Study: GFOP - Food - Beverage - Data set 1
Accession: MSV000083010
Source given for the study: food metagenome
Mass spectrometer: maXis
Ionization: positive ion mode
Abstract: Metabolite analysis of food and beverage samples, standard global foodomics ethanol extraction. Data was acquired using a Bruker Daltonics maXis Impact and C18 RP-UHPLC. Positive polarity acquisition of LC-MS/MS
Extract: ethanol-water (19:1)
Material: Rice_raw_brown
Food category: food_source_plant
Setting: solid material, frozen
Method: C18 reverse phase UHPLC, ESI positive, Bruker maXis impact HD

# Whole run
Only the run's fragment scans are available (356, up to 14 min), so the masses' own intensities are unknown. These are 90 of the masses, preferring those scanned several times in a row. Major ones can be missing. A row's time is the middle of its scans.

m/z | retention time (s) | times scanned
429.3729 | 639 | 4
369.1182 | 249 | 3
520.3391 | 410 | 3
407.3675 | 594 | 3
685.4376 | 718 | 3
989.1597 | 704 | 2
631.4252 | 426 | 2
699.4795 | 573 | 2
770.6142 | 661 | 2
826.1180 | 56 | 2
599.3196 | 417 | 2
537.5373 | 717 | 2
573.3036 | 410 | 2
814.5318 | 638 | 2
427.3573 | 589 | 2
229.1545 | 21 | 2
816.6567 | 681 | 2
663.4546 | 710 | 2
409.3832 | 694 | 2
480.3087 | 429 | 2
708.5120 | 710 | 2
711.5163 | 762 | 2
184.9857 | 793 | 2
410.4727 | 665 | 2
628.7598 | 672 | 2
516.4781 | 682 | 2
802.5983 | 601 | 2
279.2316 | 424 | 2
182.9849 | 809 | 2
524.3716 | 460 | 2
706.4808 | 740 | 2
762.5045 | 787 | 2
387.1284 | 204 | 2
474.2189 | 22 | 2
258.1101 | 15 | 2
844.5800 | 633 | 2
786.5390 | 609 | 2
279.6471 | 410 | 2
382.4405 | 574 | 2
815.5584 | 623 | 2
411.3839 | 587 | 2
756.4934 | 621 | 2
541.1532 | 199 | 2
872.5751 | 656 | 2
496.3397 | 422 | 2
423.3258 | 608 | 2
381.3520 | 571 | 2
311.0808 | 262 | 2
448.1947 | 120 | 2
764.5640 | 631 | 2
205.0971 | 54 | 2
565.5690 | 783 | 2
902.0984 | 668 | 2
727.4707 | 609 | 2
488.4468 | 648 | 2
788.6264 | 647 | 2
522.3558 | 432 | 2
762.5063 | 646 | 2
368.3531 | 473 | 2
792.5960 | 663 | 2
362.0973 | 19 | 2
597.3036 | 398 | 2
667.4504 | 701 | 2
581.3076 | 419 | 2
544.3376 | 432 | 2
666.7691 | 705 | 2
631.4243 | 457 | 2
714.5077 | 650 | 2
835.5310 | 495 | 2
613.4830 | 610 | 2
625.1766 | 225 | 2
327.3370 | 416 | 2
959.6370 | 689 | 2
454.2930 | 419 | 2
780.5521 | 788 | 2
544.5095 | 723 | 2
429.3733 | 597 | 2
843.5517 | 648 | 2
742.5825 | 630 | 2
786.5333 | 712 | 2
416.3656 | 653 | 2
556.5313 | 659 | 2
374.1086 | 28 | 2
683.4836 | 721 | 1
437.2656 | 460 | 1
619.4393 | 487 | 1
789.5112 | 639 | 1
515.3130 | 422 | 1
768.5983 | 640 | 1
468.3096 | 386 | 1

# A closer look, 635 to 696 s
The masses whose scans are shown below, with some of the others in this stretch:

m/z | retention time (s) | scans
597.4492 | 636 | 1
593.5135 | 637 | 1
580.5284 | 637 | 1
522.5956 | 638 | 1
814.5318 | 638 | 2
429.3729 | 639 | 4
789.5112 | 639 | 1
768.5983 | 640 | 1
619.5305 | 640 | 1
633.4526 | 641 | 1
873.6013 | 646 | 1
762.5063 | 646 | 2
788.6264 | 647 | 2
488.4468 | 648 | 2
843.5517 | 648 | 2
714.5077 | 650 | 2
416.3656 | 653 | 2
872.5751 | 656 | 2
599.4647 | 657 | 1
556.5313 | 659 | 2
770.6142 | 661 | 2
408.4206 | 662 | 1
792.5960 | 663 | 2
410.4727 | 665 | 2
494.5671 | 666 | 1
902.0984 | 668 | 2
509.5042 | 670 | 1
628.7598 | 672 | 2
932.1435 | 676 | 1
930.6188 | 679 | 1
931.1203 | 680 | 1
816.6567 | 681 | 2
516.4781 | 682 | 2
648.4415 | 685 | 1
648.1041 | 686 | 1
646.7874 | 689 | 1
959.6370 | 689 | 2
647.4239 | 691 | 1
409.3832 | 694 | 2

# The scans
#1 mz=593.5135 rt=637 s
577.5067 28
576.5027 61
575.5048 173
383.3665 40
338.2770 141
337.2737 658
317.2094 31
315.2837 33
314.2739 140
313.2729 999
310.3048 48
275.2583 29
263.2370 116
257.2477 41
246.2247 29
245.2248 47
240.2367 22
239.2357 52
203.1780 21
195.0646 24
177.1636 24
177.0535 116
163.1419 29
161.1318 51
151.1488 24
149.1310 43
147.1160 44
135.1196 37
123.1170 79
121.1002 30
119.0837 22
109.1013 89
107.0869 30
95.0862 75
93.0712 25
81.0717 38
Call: Composition C37H69O5+; not identified further.

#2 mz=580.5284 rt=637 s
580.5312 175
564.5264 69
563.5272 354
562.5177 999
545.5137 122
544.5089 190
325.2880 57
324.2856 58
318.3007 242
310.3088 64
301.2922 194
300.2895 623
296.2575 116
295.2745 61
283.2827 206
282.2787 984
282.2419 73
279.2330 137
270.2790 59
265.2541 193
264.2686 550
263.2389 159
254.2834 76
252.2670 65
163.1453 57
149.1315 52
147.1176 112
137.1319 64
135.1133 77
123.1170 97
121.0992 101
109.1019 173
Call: Composition C36H70NO4+; not identified further.

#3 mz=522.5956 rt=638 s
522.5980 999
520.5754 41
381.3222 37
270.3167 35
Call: Composition C36H76N+; not identified further. This scan alone may not settle the call.

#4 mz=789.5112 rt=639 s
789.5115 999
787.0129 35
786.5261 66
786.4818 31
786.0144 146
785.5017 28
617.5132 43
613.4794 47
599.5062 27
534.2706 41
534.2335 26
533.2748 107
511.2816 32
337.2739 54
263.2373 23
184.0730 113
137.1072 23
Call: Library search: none. Formula: undetermined. Precursor loses C6H8O6 to 613.4794. Low-mass fragments fit 137.1072 C8H13N2+.

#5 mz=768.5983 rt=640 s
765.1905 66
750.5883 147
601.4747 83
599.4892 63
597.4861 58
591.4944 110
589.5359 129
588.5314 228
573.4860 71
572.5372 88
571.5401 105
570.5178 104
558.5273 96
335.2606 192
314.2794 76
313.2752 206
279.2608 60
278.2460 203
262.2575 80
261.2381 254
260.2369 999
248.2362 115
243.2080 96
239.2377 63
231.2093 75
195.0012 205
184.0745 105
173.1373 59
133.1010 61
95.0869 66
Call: Tentatively the lipid HexCer 38:3;O3 (C44H81NO9, [M+H]+).
Fragment ions: m/z 750.5883 C44H80NO8+ | m/z 599.4892 C35H67O7+ | m/z 589.5359 C42H69O+ | m/z 570.5178 C42H66+• | m/z 558.5273 C37H68NO2+ | m/z 335.2606 C24H33N+• | m/z 313.2752 C19H37O3+ | m/z 260.2369 C18H30N+ | m/z 239.2377 C16H31O+ | m/z 133.1010 C10H13+

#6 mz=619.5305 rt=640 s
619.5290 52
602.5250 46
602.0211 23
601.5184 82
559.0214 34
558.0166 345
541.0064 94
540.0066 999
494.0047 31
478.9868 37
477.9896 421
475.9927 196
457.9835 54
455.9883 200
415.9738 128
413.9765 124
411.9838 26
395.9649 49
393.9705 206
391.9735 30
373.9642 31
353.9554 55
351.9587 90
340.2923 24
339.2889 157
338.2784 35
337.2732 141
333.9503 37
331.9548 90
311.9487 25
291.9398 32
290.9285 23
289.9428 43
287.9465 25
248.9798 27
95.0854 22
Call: Ion formula probably C39H71O5+. Much of the strong signal is not assigned to this ion.

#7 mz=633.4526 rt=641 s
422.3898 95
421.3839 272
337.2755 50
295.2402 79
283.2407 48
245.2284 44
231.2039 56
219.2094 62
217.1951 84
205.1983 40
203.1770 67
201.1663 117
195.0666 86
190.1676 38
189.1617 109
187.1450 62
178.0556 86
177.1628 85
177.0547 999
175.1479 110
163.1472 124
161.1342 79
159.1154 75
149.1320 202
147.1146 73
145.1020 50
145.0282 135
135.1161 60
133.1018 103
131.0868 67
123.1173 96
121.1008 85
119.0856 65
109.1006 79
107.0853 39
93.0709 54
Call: C41H61O5+; most likely C41H60O5 as [M+H]+. No structure assigned.
Fragment ions: m/z 421.3839 C31H49+ | m/z 337.2755 C21H37O3+ | m/z 217.1951 C16H25+ | m/z 195.0666 C10H11O4+ | m/z 177.0547 C10H9O3+ | m/z 175.1479 C13H19+ | m/z 149.1320 C11H17+ | m/z 145.1020 C11H13+ | m/z 145.0282 C9H5O2+ | m/z 133.1018 C10H13+ | m/z 131.0868 C10H11+ | m/z 123.1173 C9H15+ | m/z 121.1008 C9H13+ | m/z 119.0856 C9H11+ | m/z 109.1006 C8H13+ | m/z 93.0709 C7H9+

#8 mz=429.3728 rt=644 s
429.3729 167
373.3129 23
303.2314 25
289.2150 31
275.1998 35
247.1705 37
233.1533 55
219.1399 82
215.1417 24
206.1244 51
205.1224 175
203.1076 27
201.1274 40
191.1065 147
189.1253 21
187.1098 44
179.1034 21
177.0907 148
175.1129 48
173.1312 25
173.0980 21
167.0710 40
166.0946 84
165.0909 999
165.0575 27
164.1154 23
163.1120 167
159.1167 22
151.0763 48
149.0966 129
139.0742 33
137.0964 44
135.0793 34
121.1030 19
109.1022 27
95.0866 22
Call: C29H49O2+; most likely C29H48O2 as [M+H]+. No structure assigned. Class: Prenol lipids.
Fragment ions: m/z 429.3729 C29H49O2+ precursor | m/z 233.1533 C15H21O2+ | m/z 205.1224 C13H17O2+ | m/z 191.1065 C12H15O2+ | m/z 177.0907 C11H13O2+ | m/z 175.1129 C12H15O+ | m/z 165.0909 C10H13O2+ | m/z 163.1120 C11H15O+ | m/z 151.0763 C9H11O2+ | m/z 149.0966 C10H13O+ | m/z 137.0964 C9H13O+

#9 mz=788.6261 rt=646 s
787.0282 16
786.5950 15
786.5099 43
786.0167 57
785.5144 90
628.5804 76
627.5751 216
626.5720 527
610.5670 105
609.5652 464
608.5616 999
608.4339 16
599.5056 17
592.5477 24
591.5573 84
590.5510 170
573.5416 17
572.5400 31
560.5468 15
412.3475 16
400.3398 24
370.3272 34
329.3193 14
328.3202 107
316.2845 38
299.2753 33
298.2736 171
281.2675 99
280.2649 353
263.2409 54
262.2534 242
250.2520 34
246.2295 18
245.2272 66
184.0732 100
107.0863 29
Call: Tentatively the lipid HexCer 38:1;O4 (C44H85NO10, [M+H]+).
Fragment ions: m/z 626.5720 C38H76NO5+ | m/z 608.5616 C38H74NO4+ | m/z 590.5510 C38H72NO3+ | m/z 280.2649 C18H34NO+ | m/z 262.2534 C18H32N+ | m/z 245.2272 C18H29+

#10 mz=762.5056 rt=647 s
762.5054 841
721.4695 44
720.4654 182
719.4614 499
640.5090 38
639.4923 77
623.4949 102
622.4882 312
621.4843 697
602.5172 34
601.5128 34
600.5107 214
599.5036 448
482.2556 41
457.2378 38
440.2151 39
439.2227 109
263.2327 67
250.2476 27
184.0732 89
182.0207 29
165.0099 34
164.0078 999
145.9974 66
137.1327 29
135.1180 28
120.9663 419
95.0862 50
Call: Composition C41H74NNaO8P+; not identified further.

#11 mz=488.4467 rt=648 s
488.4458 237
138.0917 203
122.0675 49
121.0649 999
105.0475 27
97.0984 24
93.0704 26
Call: [M+H]+ of C32H57NO2; a weak lead is N-Tetracosanoyltyramine, CCCCCCCCCCCCCCCCCCCCCCCC(=O)NCCc1ccc(O)cc1 or something close to it. Class: Phenols.
Fragment ions: m/z 488.4458 C32H58NO2+ precursor | m/z 138.0917 C8H12NO+ | m/z 121.0649 C8H9O+

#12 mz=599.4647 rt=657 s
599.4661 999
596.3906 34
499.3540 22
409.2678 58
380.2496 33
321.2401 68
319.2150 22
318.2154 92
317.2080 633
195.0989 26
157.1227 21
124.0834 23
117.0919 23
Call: C36H64NaO5+; most likely C36H64O5 as [M+Na]+. No structure assigned.

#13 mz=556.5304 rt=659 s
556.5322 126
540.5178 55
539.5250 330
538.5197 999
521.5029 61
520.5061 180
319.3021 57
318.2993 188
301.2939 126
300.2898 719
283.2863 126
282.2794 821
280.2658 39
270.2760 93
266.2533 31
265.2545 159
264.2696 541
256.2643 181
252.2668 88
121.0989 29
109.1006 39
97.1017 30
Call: Likely the lipid Cer 34:0;O3 (C34H69NO4, [M+H]+).
Fragment ions: m/z 556.5322 C34H70NO4+ precursor | m/z 538.5197 C34H68NO3+ | m/z 300.2898 C18H38NO2+ | m/z 282.2794 C18H36NO+ | m/z 264.2696 C18H34N+ | m/z 256.2643 C16H34NO+

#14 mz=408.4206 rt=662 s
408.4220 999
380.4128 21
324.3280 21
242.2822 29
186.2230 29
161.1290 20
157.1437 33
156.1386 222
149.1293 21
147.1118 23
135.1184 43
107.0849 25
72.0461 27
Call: C27H54NO+; most likely C27H53NO as [M+H]+. No structure assigned. This scan alone may not settle the call.
Fragment ions: m/z 408.4220 C27H54NO+ precursor | m/z 186.2230 C12H28N+ | m/z 156.1386 C9H18NO+ | m/z 107.0849 C8H11+

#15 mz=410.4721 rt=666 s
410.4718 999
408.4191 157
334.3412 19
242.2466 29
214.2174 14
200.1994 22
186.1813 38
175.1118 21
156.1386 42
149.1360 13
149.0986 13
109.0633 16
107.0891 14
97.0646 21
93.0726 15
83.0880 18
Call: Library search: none. Formula: undetermined. Low-mass fragments fit 156.1386 C9H18NO+, 97.0646 C6H9O+.

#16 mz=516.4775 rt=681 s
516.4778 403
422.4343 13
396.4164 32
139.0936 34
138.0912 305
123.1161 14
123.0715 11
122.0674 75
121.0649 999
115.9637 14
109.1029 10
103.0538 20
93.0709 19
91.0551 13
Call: [M+H]+ of C34H61NO2; a weak lead is N-[2-(4-hydroxyphenyl)ethyl]hexacosanamide, CCCCCCCCCCCCCCCCCCCCCCCCCC(=O)NCCc1ccc(O)cc1 or something close to it.
Fragment ions: m/z 516.4778 C34H62NO2+ precursor | m/z 138.0912 C8H12NO+ | m/z 121.0649 C8H9O+

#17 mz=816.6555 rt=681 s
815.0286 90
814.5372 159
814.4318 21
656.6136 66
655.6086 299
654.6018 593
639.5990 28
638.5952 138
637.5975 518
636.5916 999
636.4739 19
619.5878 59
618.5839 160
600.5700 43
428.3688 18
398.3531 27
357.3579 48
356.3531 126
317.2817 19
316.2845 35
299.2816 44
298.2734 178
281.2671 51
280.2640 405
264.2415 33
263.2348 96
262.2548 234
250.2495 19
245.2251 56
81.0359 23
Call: Composition C46H90NO10+; not identified further.

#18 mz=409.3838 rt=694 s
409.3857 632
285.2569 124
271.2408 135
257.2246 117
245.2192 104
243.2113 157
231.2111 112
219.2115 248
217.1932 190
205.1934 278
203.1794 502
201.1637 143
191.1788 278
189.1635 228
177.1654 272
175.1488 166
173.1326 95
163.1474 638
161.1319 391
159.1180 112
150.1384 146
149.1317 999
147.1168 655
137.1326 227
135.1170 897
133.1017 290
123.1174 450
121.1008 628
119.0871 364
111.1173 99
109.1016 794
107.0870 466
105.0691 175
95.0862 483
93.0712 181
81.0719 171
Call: Composition C30H49+; not identified further.
Fragment ions: m/z 409.3857 C30H49+ precursor | m/z 243.2113 C18H27+ | m/z 231.2111 C17H27+ | m/z 219.2115 C16H27+ | m/z 203.1794 C15H23+ | m/z 201.1637 C15H21+ | m/z 189.1635 C14H21+ | m/z 175.1488 C13H19+ | m/z 173.1326 C13H17+ | m/z 161.1319 C12H17+ | m/z 159.1180 C12H15+ | m/z 147.1168 C11H15+ | m/z 137.1326 C10H17+ | m/z 135.1170 C10H15+ | m/z 133.1017 C10H13+ | m/z 123.1174 C9H15+ | m/z 121.1008 C9H13+ | m/z 111.1173 C8H15+ | m/z 109.1016 C8H13+ | m/z 95.0862 C7H11+

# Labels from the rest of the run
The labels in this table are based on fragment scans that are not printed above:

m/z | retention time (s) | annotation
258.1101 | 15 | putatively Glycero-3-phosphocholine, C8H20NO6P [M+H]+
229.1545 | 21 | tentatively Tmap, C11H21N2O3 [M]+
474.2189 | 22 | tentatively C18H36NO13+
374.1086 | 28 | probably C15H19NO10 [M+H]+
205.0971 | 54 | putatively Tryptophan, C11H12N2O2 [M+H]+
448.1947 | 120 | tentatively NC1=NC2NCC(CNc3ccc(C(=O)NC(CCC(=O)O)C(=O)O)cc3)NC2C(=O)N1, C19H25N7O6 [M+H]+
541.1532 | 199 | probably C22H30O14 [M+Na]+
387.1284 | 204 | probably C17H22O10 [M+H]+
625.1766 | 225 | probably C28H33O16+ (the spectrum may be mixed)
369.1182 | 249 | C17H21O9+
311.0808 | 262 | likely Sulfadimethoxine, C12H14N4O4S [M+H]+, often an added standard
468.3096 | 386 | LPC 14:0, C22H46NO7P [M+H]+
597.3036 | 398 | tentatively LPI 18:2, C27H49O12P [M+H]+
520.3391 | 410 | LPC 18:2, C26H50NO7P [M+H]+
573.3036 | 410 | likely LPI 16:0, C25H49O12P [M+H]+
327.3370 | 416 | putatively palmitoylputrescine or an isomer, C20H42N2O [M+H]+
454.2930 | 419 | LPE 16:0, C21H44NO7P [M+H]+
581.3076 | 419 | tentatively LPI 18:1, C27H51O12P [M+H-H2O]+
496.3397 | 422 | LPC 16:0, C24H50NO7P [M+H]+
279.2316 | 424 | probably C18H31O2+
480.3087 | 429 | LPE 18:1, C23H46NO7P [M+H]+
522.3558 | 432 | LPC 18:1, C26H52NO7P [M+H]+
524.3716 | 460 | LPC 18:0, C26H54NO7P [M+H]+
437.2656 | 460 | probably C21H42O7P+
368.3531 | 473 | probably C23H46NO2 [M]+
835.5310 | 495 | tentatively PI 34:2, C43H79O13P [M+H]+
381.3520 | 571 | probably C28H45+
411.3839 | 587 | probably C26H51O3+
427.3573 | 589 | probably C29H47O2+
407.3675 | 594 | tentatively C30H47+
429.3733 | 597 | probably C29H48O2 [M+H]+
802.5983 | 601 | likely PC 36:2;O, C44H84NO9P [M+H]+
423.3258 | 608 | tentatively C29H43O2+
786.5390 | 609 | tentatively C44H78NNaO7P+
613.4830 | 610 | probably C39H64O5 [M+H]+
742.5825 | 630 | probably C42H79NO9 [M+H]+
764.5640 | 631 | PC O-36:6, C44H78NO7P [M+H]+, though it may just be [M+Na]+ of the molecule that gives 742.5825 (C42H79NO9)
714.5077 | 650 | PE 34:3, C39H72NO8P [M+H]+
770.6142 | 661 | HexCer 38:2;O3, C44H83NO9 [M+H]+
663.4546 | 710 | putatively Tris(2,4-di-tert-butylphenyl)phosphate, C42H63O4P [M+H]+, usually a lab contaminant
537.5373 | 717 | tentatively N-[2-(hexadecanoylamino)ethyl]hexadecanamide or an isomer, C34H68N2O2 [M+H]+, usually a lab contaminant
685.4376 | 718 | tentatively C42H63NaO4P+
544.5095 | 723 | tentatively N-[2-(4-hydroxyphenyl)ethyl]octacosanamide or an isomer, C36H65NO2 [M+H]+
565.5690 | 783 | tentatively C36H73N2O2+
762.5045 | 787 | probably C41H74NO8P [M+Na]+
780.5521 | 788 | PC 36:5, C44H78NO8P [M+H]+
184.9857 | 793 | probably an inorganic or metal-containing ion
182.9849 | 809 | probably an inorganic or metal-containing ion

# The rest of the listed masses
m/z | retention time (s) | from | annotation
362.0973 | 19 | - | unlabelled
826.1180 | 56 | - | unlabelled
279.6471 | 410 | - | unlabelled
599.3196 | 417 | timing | probably [M+H]+ of the molecule that gives 581.3076 (tentatively LPI 18:1)
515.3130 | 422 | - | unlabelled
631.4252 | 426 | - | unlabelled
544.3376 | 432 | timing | probably [M+Na]+ of the molecule that gives 522.3558 (LPC 18:1)
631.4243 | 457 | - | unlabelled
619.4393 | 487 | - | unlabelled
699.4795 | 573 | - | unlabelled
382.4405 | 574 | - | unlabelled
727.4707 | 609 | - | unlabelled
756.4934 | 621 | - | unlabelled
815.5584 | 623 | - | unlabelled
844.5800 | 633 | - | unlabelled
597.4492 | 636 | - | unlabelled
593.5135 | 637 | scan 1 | probably C37H69O5+
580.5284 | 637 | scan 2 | probably C36H70NO4+
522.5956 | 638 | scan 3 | probably C36H76N+
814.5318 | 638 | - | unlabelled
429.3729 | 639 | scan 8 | probably C29H48O2 [M+H]+
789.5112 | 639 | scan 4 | unlabelled
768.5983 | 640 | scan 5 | tentatively HexCer 38:3;O3, C44H81NO9 [M+H]+
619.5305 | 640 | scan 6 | tentatively C39H71O5+ (the spectrum may be mixed)
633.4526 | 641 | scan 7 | probably C41H60O5 [M+H]+
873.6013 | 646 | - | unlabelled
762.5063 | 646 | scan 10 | probably C41H74NNaO8P+
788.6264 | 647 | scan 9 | tentatively HexCer 38:1;O4, C44H85NO10 [M+H]+
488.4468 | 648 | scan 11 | tentatively N-Tetracosanoyltyramine or an isomer, C32H57NO2 [M+H]+
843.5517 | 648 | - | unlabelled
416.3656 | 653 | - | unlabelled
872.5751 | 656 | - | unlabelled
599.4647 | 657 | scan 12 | probably C36H64O5 [M+Na]+
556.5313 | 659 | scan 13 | likely Cer 34:0;O3, C34H69NO4 [M+H]+
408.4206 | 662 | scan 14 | probably C27H53NO [M+H]+
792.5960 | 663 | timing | probably [M+Na]+ of the molecule that gives 770.6142 (HexCer 38:2;O3)
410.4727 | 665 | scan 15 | unlabelled
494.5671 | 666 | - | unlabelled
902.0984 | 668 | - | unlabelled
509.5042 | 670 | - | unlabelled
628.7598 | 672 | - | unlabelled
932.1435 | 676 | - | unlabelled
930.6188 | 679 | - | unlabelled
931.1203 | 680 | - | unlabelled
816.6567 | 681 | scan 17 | probably C46H90NO10+
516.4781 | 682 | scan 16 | tentatively N-[2-(4-hydroxyphenyl)ethyl]hexacosanamide or an isomer, C34H61NO2 [M+H]+
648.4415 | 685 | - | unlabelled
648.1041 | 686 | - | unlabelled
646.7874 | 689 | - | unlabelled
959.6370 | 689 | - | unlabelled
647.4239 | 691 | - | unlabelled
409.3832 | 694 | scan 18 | C30H49+
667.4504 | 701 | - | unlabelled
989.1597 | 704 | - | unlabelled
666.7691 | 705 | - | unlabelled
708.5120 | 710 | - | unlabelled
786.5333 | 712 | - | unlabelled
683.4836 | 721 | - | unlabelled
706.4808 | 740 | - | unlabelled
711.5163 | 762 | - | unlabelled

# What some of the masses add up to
- At 419 s, 2 masses probably come from one molecule, tentatively LPI 18:1 (C27H51O12P): 581.3076 [M+H-H2O]+ and 599.3196 [M+H]+.
- At 432 s, 2 masses probably come from one molecule, LPC 18:1 (C26H52NO7P): 522.3558 [M+H]+ and 544.3376 [M+Na]+.
- At 661 s, 2 masses probably come from one molecule, HexCer 38:2;O3 (C44H83NO9): 770.6142 [M+H]+ and 792.5960 [M+Na]+.